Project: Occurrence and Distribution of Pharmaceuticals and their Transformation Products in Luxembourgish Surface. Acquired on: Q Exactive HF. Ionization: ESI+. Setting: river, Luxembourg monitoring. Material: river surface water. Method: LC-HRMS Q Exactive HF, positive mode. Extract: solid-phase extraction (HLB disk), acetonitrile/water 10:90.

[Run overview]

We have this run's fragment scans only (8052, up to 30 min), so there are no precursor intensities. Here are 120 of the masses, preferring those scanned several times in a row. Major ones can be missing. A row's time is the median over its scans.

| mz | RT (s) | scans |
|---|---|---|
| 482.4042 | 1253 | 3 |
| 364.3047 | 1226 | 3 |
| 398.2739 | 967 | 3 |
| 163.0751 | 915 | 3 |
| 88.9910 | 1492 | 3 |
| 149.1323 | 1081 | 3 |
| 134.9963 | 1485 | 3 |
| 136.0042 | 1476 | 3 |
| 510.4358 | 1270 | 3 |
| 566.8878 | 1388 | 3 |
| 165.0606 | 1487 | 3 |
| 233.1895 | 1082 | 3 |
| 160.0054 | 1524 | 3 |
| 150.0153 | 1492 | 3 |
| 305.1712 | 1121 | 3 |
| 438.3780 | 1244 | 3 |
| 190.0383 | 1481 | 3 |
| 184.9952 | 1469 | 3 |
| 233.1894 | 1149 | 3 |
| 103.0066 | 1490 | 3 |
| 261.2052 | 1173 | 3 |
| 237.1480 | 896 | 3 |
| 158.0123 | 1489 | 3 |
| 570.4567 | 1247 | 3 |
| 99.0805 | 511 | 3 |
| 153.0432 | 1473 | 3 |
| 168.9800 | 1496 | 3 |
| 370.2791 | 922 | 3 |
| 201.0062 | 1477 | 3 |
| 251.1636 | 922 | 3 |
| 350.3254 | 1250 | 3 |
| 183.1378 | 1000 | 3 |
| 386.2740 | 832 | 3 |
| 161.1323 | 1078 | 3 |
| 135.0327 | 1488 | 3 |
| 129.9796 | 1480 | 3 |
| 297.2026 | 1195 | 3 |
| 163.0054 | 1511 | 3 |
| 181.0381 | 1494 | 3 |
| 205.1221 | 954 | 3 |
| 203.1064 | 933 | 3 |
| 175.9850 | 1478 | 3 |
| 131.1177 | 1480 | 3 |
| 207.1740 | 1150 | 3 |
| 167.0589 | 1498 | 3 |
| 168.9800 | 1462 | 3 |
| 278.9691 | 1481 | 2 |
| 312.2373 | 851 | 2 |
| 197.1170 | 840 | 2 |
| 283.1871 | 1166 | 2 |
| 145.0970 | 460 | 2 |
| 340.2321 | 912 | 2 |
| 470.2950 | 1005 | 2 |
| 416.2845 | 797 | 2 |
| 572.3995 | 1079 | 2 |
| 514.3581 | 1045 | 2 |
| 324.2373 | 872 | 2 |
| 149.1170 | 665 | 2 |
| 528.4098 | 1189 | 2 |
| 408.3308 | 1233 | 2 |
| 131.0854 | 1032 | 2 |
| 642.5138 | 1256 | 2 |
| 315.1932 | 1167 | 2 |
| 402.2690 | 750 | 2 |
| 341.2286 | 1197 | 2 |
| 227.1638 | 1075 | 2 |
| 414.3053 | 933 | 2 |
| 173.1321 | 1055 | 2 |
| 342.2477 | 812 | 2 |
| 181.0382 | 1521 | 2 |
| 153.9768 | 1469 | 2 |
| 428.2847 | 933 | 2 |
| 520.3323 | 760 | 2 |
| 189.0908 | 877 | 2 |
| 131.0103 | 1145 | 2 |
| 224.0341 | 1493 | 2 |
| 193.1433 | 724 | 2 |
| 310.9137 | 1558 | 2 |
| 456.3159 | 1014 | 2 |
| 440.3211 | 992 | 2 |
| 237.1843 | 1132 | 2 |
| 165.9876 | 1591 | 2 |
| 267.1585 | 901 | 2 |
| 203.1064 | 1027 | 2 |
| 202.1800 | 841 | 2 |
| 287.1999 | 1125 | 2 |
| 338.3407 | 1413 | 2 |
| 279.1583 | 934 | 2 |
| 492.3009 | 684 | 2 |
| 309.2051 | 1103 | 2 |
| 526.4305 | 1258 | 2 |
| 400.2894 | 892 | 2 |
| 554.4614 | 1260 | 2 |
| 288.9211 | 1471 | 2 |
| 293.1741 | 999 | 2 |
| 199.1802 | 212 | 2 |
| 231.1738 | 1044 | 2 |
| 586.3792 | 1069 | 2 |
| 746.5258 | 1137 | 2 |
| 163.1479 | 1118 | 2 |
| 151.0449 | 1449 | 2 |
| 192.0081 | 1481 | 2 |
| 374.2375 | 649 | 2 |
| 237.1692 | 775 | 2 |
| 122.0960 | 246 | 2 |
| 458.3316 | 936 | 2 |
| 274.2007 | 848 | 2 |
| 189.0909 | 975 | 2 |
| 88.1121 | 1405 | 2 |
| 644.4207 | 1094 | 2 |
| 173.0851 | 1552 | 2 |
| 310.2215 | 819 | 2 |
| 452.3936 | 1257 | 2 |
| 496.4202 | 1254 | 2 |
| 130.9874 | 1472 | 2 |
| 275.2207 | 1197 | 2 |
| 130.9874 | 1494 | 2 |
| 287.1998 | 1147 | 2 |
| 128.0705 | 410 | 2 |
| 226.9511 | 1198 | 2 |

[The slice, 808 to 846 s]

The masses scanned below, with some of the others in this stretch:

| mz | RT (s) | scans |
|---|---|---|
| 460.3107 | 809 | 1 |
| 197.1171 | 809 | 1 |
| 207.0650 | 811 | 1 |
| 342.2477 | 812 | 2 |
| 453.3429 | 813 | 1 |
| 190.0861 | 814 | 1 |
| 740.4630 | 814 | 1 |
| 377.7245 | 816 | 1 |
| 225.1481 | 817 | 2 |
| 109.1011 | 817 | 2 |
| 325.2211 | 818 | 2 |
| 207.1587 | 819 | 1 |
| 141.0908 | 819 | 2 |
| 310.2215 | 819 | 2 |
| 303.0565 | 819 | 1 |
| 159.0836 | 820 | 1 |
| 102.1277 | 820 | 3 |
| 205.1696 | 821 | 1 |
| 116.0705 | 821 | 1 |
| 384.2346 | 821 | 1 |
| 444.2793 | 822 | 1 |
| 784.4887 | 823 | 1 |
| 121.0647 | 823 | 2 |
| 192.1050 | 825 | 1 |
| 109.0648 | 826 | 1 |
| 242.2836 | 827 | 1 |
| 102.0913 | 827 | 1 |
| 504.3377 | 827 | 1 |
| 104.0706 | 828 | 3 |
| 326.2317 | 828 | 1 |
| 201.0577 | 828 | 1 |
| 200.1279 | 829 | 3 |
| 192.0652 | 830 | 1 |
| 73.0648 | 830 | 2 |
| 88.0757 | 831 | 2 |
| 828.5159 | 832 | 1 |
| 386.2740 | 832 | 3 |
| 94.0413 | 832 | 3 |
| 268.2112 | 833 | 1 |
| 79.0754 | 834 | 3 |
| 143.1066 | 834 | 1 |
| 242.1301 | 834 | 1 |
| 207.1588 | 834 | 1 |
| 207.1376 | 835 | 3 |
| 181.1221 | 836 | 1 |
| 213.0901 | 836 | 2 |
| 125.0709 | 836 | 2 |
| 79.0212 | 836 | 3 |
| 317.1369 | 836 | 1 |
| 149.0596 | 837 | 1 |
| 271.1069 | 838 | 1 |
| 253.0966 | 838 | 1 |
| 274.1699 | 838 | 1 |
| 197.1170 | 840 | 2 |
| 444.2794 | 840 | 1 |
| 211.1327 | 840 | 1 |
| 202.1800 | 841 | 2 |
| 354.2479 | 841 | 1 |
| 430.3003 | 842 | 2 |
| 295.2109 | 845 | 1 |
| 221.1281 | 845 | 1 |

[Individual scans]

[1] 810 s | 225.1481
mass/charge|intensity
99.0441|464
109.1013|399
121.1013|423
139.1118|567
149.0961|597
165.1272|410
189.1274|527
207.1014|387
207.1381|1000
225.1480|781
Likely formula C13H20O3 ([M+H]+, ion C13H21O3+). Confidence 0.93.
Annotated peaks:
- 99.0441: C5H7O2+ loss of C8H14O
- 109.1013: C8H13+ loss of C5H8O3
- 121.1013: C9H13+ loss of C4H8O3
- 139.1118: C9H15O+ loss of C4H6O2
- 149.0961: C10H13O+ loss of C3H8O2
- 165.1272: C11H17O+ loss of C2H4O2
- 189.1274: C13H17O+ loss of 2 H2O
- 207.1381: C13H19O2+ loss of H2O
- 225.1480: C13H21O3+ (precursor)

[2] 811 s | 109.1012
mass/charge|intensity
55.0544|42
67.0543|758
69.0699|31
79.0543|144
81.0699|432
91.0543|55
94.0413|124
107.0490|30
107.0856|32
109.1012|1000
Composition C8H13+; not identified further. Confidence 1.00.
Annotated peaks:
- 55.0544: C4H7+ loss of C4H6
- 67.0543: C5H7+ loss of C3H6
- 69.0699: C5H9+ loss of C3H4
- 79.0543: C6H7+ loss of C2H6
- 81.0699: C6H9+ loss of C2H4
- 109.1012: C8H13+ (precursor)

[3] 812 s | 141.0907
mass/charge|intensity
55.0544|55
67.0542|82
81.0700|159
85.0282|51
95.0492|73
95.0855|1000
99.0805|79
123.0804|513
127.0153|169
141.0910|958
Composition C8H13O2+; not identified further. Confidence 1.00.
Annotated peaks:
- 55.0544: C4H7+ loss of C4H6O2
- 67.0542: C5H7+ loss of C3H6O2
- 81.0700: C6H9+ loss of C2H4O2
- 85.0282: C4H5O2+ loss of C4H8
- 95.0492: C6H7O+ loss of C2H6O
- 95.0855: C7H11+ loss of CH2O2
- 99.0805: C6H11O+ loss of C2H2O
- 123.0804: C8H11O+ loss of H2O
- 141.0910: C8H13O2+ (precursor)

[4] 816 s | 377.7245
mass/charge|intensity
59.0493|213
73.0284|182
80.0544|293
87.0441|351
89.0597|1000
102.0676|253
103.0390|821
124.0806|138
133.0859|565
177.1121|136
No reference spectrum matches. Formula: undetermined. Fragments with one fitting formula: 133.0859 C6H13O3+, 103.0390 C4H7O3+, 89.0597 C4H9O2+, 87.0441 C4H7O2+, 73.0284 C3H5O2+, 59.0493 C3H7O+. Possible markers: 133.0859 (polyethylene glycol unit), 89.0597 (polyethylene glycol unit).

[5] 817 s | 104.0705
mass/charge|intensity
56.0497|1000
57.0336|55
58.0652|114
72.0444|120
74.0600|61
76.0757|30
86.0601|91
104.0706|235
Composition C4H10NO2+; not identified further. Possibly formed in the source. Confidence 1.00.
Annotated peaks:
- 56.0497: C3H6N+ loss of CH4O2
- 57.0336: C3H5O+ loss of CH5NO
- 58.0652: C3H8N+ loss of CH2O2
- 72.0444: C3H6NO+ loss of CH4O
- 74.0600: C3H8NO+ loss of CH2O
- 86.0601: C4H8NO+ loss of H2O
- 104.0706: C4H10NO2+ (precursor)

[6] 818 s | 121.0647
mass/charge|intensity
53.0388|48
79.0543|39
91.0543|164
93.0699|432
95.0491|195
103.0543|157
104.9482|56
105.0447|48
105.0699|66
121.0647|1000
Composition C8H9O+; not identified further. Confidence 1.00.
Annotated peaks:
- 53.0388: C4H5+ loss of C4H4O
- 79.0543: C6H7+ loss of C2H2O
- 91.0543: C7H7+ loss of CH2O
- 93.0699: C7H9+ loss of CO
- 95.0491: C6H7O+ loss of C2H2
- 103.0543: C8H7+ loss of H2O
- 121.0647: C8H9O+ (precursor)

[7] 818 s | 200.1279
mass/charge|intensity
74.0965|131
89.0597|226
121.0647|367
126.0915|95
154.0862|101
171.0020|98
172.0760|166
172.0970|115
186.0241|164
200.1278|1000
Composition C10H18NO3+; not identified further. Confidence 0.99. Likely class: Phenol ethers.
Annotated peaks:
- 89.0597: C4H9O2+ loss of C6H9NO
- 121.0647: C8H9O+
- 154.0862: C8H12NO2+ loss of C2H6O
- 172.0970: C8H14NO3+ loss of C2H4
- 200.1278: C10H18NO3+ (precursor)

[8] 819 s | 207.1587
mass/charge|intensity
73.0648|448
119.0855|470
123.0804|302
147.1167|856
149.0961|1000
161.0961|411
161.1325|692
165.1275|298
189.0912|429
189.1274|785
Tentative composition C10H23O4+. This scan alone may not settle the call.

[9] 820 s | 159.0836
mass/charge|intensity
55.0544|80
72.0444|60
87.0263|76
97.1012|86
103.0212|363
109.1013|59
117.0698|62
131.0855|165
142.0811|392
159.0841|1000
Tentative composition C8H15OS+. Confidence 0.81.
Chance of each structure for C8H14OS [M+H]+:
- 1-oxido-4-propan-2-ylidenethian-1-ium, CC(C)=C1CC[S+]([O-])CC1: 0.10
- not listed: 0.90
Annotated peaks:
- 55.0544: C4H7+ loss of C4H8OS
- 87.0263: C4H7S+ loss of C4H8O
- 97.1012: C7H13+ loss of CH2OS
- 103.0212: C4H7OS+ loss of C4H8
- 109.1013: C8H13+ loss of H2OS
- 159.0841: C8H15OS+ (precursor)

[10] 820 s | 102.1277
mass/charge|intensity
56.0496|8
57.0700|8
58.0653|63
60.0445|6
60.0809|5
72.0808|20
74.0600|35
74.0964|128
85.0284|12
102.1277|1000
[M+H]+ of C6H15N, probably Triethylamine, CCN(CC)CC. Confidence 0.76.
Chance of each structure for C6H15N [M+H]+:
- Triethylamine, CCN(CC)CC: 0.76
- not listed: 0.24
Annotated peaks:
- 57.0700: C4H9+ loss of C2H7N
- 58.0653: C3H8N+ loss of C3H8
- 60.0809: C3H10N+ loss of C3H6
- 72.0808: C4H10N+ loss of C2H6
- 74.0964: C4H12N+ loss of C2H4
- 102.1277: C6H16N+ (precursor)

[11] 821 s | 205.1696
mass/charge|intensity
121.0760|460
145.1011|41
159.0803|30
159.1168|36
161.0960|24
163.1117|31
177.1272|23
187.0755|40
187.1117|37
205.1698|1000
Tentative composition C13H21N2+. Confidence 0.59.
Annotated peaks:
- 121.0760: C7H9N2+ loss of C6H12
- 145.1011: C11H13+ loss of C2H8N2
- 159.1168: C12H15+ loss of CH6N2
- 205.1698: C13H21N2+ (precursor)

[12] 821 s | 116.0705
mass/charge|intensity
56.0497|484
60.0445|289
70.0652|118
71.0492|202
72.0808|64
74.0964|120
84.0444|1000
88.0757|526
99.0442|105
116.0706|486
Composition C5H10NO2+; not identified further. Confidence 1.00.
Annotated peaks:
- 56.0497: C3H6N+ loss of C2H4O2
- 60.0445: C2H6NO+ loss of C3H4O
- 70.0652: C4H8N+ loss of CH2O2
- 71.0492: C4H7O+ loss of CH3NO
- 72.0808: C4H10N+ loss of CO2
- 84.0444: C4H6NO+ loss of CH4O
- 88.0757: C4H10NO+ loss of CO
- 99.0442: C5H7O2+ loss of NH3
- 116.0706: C5H10NO2+ (precursor)

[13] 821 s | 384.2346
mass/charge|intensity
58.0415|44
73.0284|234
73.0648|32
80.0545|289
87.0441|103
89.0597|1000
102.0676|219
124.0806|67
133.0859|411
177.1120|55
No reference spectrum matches. Formula: undetermined. Fragments with one fitting formula: 133.0859 C6H13O3+, 89.0597 C4H9O2+, 87.0441 C4H7O2+, 73.0284 C3H5O2+. Possible markers: 133.0859 (polyethylene glycol unit), 89.0597 (polyethylene glycol unit).

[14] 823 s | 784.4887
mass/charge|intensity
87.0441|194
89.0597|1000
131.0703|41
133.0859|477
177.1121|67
[M+NH4]+ of C34H70O18, probably HO-PEG17-OH, OCCOCCOCCOCCOCCOCCOCCOCCOCCOCCOCCOCCOCCOCCOCCOCCOCCO. Confidence 0.87.
Chance of each structure for C34H70O18 [M+NH4]+:
- HO-PEG17-OH, OCCOCCOCCOCCOCCOCCOCCOCCOCCOCCOCCOCCOCCOCCOCCOCCOCCO: 0.87
- not listed: 0.13
Annotated peaks:
- 87.0441: C4H7O2+
- 89.0597: C4H9O2+ (*CCOCCO)
- 131.0703: C6H11O3+
- 133.0859: C6H13O3+ (*CCOCCOCCO)
- 177.1121: C8H17O4+ (*CCOCCOCCOCCO)

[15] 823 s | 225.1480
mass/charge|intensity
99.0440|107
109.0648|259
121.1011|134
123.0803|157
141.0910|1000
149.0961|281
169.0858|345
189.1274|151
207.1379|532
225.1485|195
Composition C13H21O3+; not identified further. Confidence 1.00.
Annotated peaks:
- 99.0440: C5H7O2+ loss of C8H14O
- 109.0648: C7H9O+ loss of C6H12O2
- 121.1011: C9H13+ loss of C4H8O3
- 123.0803: C8H11O+ loss of C5H10O2
- 141.0910: C8H13O2+ loss of C5H8O
- 149.0961: C10H13O+ loss of C3H8O2
- 169.0858: C9H13O3+ loss of C4H8
- 189.1274: C13H17O+ loss of 2 H2O
- 207.1379: C13H19O2+ loss of H2O
- 225.1485: C13H21O3+ (precursor)

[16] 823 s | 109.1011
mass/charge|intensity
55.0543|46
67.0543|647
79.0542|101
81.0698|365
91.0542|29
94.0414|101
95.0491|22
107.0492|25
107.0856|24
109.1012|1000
Composition C8H13+; not identified further. Confidence 1.00.
Annotated peaks:
- 55.0543: C4H7+ loss of C4H6
- 67.0543: C5H7+ loss of C3H6
- 79.0542: C6H7+ loss of C2H6
- 81.0698: C6H9+ loss of C2H4
- 109.1012: C8H13+ (precursor)

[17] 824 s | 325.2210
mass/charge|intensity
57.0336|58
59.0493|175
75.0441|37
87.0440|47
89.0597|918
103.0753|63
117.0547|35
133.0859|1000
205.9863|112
Likely formula C15H32O7 ([M+H]+, ion C15H33O7+). Confidence 0.97. Likely class: Organooxygen compounds.
Chance of each structure for C15H32O7 [M+H]+:
- OCCCOCCCOCCCOCCOCCOCCO (in silico): 0.13
- CC(O)COC(C)COC(C)COCCOCCOCCO (in silico): 0.07
- not listed: 0.80
Annotated peaks:
- 57.0336: C3H5O+
- 59.0493: C3H7O+
- 87.0440: C4H7O2+
- 89.0597: C4H9O2+
- 103.0753: C5H11O2+
- 133.0859: C6H13O3+ loss of C9H20O4

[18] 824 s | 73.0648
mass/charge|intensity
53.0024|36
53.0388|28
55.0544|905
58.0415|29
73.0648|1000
Likely formula C4H8O ([M+H]+, ion C4H9O+). Confidence 0.95.
Chance of each structure for C4H8O [M+H]+:
- Butanone, CCC(C)=O: 0.47
- 2-methylpropanal, CC(C)C=O: 0.11
- not listed: 0.42
Annotated peaks:
- 55.0544: C4H7+ loss of H2O
- 73.0648: C4H9O+ (precursor)

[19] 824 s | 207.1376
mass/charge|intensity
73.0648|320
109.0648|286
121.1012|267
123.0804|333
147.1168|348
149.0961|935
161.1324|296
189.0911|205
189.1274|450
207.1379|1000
Composition C13H19O2+; not identified further. Confidence 1.00.
Annotated peaks:
- 73.0648: C4H9O+ loss of C9H10O
- 109.0648: C7H9O+ loss of C6H10O
- 121.1012: C9H13+ loss of C4H6O2
- 123.0804: C8H11O+ loss of C5H8O
- 147.1168: C11H15+ loss of C2H4O2
- 149.0961: C10H13O+ loss of C3H6O
- 161.1324: C12H17+ loss of CH2O2
- 189.1274: C13H17O+ loss of H2O
- 207.1379: C13H19O2+ (precursor)

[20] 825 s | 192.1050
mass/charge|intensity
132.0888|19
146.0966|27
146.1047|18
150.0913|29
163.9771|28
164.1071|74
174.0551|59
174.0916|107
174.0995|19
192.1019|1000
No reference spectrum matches. Formula: undetermined.

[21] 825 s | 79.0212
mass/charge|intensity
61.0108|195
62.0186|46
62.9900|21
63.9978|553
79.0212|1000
C2H6OS, seen as [M+H]+; assigned to Dimethyl sulfoxide, C[S+](C)[O-]. Confidence 0.90.
Chance of each structure for C2H6OS [M+H]+:
- Dimethyl sulfoxide, C[S+](C)[O-]: 0.90
- not listed: 0.10
Annotated peaks:
- 61.0108: C2H5S+ loss of H2O
- 79.0212: C2H7OS+ (precursor)

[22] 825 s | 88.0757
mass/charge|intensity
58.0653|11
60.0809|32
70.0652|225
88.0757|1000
Likely formula C4H9NO ([M+H]+, ion C4H10NO+). Confidence 0.98.
Chance of each structure for C4H9NO [M+H]+:
- 2-(1-Aziridinyl)ethanol, OCCN1CC1: 0.34
- (1-methylaziridin-2-yl)methanol, CN1CC1CO: 0.09
- 3-ethylaziridin-2-ol, CCC1NC1O: 0.08
- not listed: 0.49
Annotated peaks:
- 58.0653: C3H8N+ loss of CH2O
- 60.0809: C3H10N+ loss of CO
- 70.0652: C4H8N+ loss of H2O
- 88.0757: C4H10NO+ (precursor)

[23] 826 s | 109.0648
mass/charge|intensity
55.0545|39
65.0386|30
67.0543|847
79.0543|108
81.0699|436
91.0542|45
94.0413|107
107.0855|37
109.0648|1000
Composition C7H9O+; not identified further. Confidence 1.00.
Annotated peaks:
- 55.0545: C4H7+ loss of C3H2O
- 67.0543: C5H7+ loss of C2H2O
- 79.0543: C6H7+ loss of CH2O
- 81.0699: C6H9+ loss of CO
- 91.0542: C7H7+ loss of H2O
- 94.0413: C6H6O+•
- 109.0648: C7H9O+ (precursor)

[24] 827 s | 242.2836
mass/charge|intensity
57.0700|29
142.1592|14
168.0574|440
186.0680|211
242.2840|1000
Tentative composition C16H36N+. The call may need more than this one scan.

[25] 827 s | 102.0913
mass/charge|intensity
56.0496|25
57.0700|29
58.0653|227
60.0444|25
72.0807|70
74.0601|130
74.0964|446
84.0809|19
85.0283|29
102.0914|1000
Composition C5H12NO+; not identified further. Confidence 1.00.
Annotated peaks:
- 56.0496: C3H6N+ loss of C2H6O
- 57.0700: C4H9+ loss of CH3NO
- 58.0653: C3H8N+ loss of C2H4O
- 60.0444: C2H6NO+ loss of C3H6
- 72.0807: C4H10N+ loss of CH2O
- 74.0601: C3H8NO+ loss of C2H4
- 74.0964: C4H12N+ loss of CO
- 84.0809: C5H10N+ loss of H2O
- 102.0914: C5H12NO+ (precursor)

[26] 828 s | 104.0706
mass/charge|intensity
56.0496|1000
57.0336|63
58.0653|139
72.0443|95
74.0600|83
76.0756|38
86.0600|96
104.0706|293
Composition C4H10NO2+; not identified further. Confidence 1.00.
Annotated peaks:
- 56.0496: C3H6N+ loss of CH4O2
- 57.0336: C3H5O+ loss of CH5NO
- 58.0653: C3H8N+ loss of CH2O2
- 72.0443: C3H6NO+ loss of CH4O
- 74.0600: C3H8NO+ loss of CH2O
- 86.0600: C4H8NO+ loss of H2O
- 104.0706: C4H10NO2+ (precursor)

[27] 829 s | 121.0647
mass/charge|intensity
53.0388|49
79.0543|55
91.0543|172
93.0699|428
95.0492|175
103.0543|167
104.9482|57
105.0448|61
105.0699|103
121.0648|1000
Composition C8H9O+; not identified further. Confidence 1.00.
Annotated peaks:
- 53.0388: C4H5+ loss of C4H4O
- 79.0543: C6H7+ loss of C2H2O
- 91.0543: C7H7+ loss of CH2O
- 93.0699: C7H9+ loss of CO
- 95.0492: C6H7O+ loss of C2H2
- 103.0543: C8H7+ loss of H2O
- 121.0648: C8H9O+ (precursor)

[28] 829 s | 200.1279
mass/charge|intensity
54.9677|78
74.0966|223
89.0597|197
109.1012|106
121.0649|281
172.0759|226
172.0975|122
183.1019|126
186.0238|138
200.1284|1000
Composition C10H18NO3+; not identified further. Confidence 0.99. Likely class: Phenol ethers.
Annotated peaks:
- 89.0597: C4H9O2+ loss of C6H9NO
- 109.1012: C8H13+ loss of C2H5NO3
- 121.0649: C8H9O+
- 172.0975: C8H14NO3+ loss of C2H4
- 183.1019: C10H15O3+ loss of NH3
- 200.1284: C10H18NO3+ (precursor)

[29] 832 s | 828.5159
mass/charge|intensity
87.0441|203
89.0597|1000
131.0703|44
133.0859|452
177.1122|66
[M+NH4]+ of C36H74O19, probably OCCOCCOCCOCCOCCOCCOCCOCCOCCOCCOCCOCCOCCOCCOCCOCCOCCOCCO. Confidence 0.70.
Chance of each structure for C36H74O19 [M+NH4]+:
- OCCOCCOCCOCCOCCOCCOCCOCCOCCOCCOCCOCCOCCOCCOCCOCCOCCOCCO: 0.70
- not listed: 0.30
Annotated peaks:
- 87.0441: C4H7O2+
- 89.0597: C4H9O2+ (*CCOCCO)
- 131.0703: C6H11O3+
- 133.0859: C6H13O3+ (*CCOCCOCCO)
- 177.1122: C8H17O4+ (*CCOCCOCCOCCO)

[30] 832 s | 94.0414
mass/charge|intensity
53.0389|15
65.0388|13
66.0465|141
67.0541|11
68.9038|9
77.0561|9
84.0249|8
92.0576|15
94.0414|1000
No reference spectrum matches. Formula: undetermined. Losses from the precursor: CO to 66.0465. Fragments with one fitting formula: 65.0388 C5H5+, 53.0389 C4H5+.

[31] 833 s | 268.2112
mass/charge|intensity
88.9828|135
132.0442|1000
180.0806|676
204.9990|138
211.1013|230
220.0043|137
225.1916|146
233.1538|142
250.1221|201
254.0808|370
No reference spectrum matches. Formula: undetermined.

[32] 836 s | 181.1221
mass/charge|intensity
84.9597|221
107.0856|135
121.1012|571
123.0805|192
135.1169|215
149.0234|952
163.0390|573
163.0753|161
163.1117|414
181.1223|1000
Likely formula C11H16O2 ([M+H]+, ion C11H17O2+).

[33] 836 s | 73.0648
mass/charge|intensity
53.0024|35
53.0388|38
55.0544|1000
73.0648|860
Likely formula C4H8O ([M+H]+, ion C4H9O+). Confidence 0.95.
Chance of each structure for C4H8O [M+H]+:
- Butanone, CCC(C)=O: 0.47
- 2-methylpropanal, CC(C)C=O: 0.11
- not listed: 0.42
Annotated peaks:
- 55.0544: C4H7+ loss of H2O
- 73.0648: C4H9O+ (precursor)

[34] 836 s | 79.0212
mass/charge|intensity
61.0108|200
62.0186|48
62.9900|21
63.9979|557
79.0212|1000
C2H6OS, seen as [M+H]+; assigned to Dimethyl sulfoxide, C[S+](C)[O-]. Confidence 0.90.
Chance of each structure for C2H6OS [M+H]+:
- Dimethyl sulfoxide, C[S+](C)[O-]: 0.90
- not listed: 0.10
Annotated peaks:
- 61.0108: C2H5S+ loss of H2O
- 79.0212: C2H7OS+ (precursor)

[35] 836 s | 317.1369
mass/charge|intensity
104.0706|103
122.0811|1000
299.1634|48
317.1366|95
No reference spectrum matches. Ranked ion formulas (unconfirmed): C12H22N4O4P+, score 0.81. The first would be C12H21N4O4P as [M+H]+. Fragments with one fitting formula: 122.0811 C4H12NO3+, 104.0706 C4H10NO2+.

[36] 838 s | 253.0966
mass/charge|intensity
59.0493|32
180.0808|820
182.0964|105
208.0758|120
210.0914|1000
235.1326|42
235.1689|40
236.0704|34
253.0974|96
Tentatively Oxcarbazepine, NC(=O)N1c2ccccc2CC(=O)c2ccccc21 (C15H12N2O2, [M+H]+). Confidence 0.60.
Chance of each structure for C15H12N2O2 [M+H]+:
- Oxcarbazepine, NC(=O)N1c2ccccc2CC(=O)c2ccccc21: 0.60
- Carbamazepine-10,11-epoxide, NC(=O)N1c2ccccc2C2OC2c2ccccc21: 0.19
- not listed: 0.21
Annotated peaks:
- 180.0808: C13H10N+ loss of C2H3NO2
- 182.0964: C13H12N+ loss of C2HNO2
- 208.0758: C14H10NO+ loss of CH3NO
- 210.0914: C14H12NO+ loss of HNCO
- 253.0974: C15H13N2O2+ (precursor)

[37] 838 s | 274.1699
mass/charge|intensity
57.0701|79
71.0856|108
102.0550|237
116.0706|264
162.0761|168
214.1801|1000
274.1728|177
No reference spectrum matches. Formula: undetermined. Fragments with one fitting formula: 71.0856 C5H11+, 57.0701 C4H9+.

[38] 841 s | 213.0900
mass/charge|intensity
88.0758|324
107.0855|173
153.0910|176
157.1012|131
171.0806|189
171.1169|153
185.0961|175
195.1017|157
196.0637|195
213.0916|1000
Tentative composition C14H13O2+. The call may need more than this one scan.

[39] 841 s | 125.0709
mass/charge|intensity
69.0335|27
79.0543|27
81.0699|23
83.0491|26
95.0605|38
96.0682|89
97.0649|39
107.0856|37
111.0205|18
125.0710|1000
Likely formula C6H8N2O ([M+H]+, ion C6H9N2O+). Confidence 0.84.
Chance of each structure for C6H8N2O [M+H]+:
- Cn1cnc(CC=O)c1: 0.23
- 2-(3-methylimidazol-4-yl)acetaldehyde, Cn1cncc1CC=O: 0.07
- not listed: 0.70
Annotated peaks:
- 69.0335: C4H5O+ loss of C2H4N2
- 83.0491: C5H7O+ loss of CH2N2
- 95.0605: C5H7N2+ loss of CH2O
- 125.0710: C6H9N2O+ (precursor)

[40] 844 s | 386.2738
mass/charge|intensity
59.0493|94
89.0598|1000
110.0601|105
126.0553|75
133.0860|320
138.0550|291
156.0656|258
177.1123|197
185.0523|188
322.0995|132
Tentative composition C17H40NO8+. Confidence 0.51.
Annotated peaks:
- 59.0493: C3H7O+
- 89.0598: C4H9O2+
- 133.0860: C6H13O3+
- 156.0656: C7H10NO3+
- 177.1123: C8H17O4+

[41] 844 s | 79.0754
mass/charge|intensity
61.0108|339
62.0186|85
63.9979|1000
Tentative composition C3H11O2+. This ion alone may not settle the call.

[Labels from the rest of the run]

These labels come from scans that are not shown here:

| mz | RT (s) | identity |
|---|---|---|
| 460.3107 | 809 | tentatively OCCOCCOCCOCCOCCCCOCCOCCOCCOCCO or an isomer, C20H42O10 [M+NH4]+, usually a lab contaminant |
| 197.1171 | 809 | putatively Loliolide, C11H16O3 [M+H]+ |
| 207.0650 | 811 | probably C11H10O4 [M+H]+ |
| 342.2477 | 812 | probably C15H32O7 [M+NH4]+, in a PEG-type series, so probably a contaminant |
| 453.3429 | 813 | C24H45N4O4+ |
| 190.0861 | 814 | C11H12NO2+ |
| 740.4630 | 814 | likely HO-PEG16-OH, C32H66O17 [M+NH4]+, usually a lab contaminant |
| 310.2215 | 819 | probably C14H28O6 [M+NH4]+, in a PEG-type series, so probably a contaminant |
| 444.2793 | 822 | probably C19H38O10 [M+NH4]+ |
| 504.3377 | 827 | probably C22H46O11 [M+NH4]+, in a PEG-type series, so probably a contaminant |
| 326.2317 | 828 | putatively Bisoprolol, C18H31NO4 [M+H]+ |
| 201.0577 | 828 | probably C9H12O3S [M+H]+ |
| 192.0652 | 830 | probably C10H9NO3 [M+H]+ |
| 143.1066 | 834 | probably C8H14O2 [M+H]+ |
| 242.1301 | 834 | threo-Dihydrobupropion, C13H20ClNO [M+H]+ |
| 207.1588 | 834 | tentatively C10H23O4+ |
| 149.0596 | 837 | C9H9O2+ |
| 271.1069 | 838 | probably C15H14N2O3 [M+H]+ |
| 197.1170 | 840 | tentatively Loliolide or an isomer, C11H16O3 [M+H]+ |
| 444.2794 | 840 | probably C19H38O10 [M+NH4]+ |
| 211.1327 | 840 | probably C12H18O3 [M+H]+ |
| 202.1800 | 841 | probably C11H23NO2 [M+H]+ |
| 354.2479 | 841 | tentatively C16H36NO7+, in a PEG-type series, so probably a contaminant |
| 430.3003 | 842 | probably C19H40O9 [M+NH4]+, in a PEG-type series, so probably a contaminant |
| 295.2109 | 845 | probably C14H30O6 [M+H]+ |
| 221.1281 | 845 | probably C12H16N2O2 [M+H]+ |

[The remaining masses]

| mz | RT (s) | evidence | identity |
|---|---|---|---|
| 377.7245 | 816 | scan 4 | unlabelled |
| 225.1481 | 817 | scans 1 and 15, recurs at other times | probably C13H20O3 [M+H]+ (perhaps background, or a peak's tail) |
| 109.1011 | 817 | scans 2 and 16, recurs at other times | C8H13+ (perhaps background, or a peak's tail) |
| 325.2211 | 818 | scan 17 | probably C15H32O7 [M+H]+, in a PEG-type series, so probably a contaminant |
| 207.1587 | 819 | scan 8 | tentatively C10H23O4+ |
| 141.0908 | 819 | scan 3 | C8H13O2+ |
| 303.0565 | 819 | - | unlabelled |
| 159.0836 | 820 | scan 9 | tentatively C8H15OS+ |
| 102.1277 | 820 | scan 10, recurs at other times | likely Triethylamine, C6H15N [M+H]+, usually a lab contaminant (perhaps background, or a peak's tail) |
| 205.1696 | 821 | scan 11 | tentatively C13H21N2+ |
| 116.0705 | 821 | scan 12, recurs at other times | C5H10NO2+ (perhaps background, or a peak's tail) |
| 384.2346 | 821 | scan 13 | unlabelled |
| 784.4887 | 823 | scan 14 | likely HO-PEG17-OH, C34H70O18 [M+NH4]+, usually a lab contaminant |
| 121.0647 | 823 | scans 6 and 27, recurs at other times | C8H9O+ (perhaps background, or a peak's tail) |
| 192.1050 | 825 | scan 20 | unlabelled |
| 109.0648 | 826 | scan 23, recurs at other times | C7H9O+ (perhaps background, or a peak's tail) |
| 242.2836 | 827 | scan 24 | tentatively C16H36N+ |
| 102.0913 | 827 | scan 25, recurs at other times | C5H12NO+ (perhaps background, or a peak's tail) |
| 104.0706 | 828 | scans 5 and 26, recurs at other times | C4H10NO2+ (perhaps background, or a peak's tail) |
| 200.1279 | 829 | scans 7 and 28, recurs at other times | C10H18NO3+ (perhaps background, or a peak's tail) |
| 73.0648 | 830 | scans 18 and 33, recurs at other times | probably C4H8O [M+H]+ (perhaps background, or a peak's tail) |
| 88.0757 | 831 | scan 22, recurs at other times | probably C4H9NO [M+H]+ (perhaps background, or a peak's tail) |
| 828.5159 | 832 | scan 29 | likely OCCOCCOCCOCCOCCOCCOCCOCCOCCOCCOCCOCCOCCOCCOCCOCCOCCOCCO, C36H74O19 [M+NH4]+, usually a lab contaminant |
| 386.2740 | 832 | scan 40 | tentatively C17H40NO8+, in a PEG-type series, so probably a contaminant |
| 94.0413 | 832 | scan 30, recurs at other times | unlabelled (perhaps background, or a peak's tail) |
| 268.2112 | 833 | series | probably an ethoxylated polymer, in a series 44.026 Da apart in neutral mass |
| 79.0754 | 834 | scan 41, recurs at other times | tentatively C3H11O2+ (perhaps background, or a peak's tail) |
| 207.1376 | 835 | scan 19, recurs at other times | C13H19O2+ (perhaps background, or a peak's tail) |
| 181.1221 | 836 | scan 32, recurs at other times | probably C11H16O2 [M+H]+ (perhaps background, or a peak's tail) |
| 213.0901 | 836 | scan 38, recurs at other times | tentatively C14H13O2+ (perhaps background, or a peak's tail) |
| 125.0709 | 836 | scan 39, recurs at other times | probably C6H8N2O [M+H]+ (perhaps background, or a peak's tail) |
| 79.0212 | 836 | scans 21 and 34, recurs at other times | Dimethyl sulfoxide, C2H6OS [M+H]+, usually a lab contaminant (perhaps background, or a peak's tail) |
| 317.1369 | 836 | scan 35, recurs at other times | unlabelled (perhaps background, or a peak's tail) |
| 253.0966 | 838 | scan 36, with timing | tentatively Oxcarbazepine, C15H12N2O2 [M+H]+, though it may just be [M+H-H2O]+ of the molecule that gives 271.1069 (C15H14N2O3) |
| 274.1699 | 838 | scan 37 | unlabelled |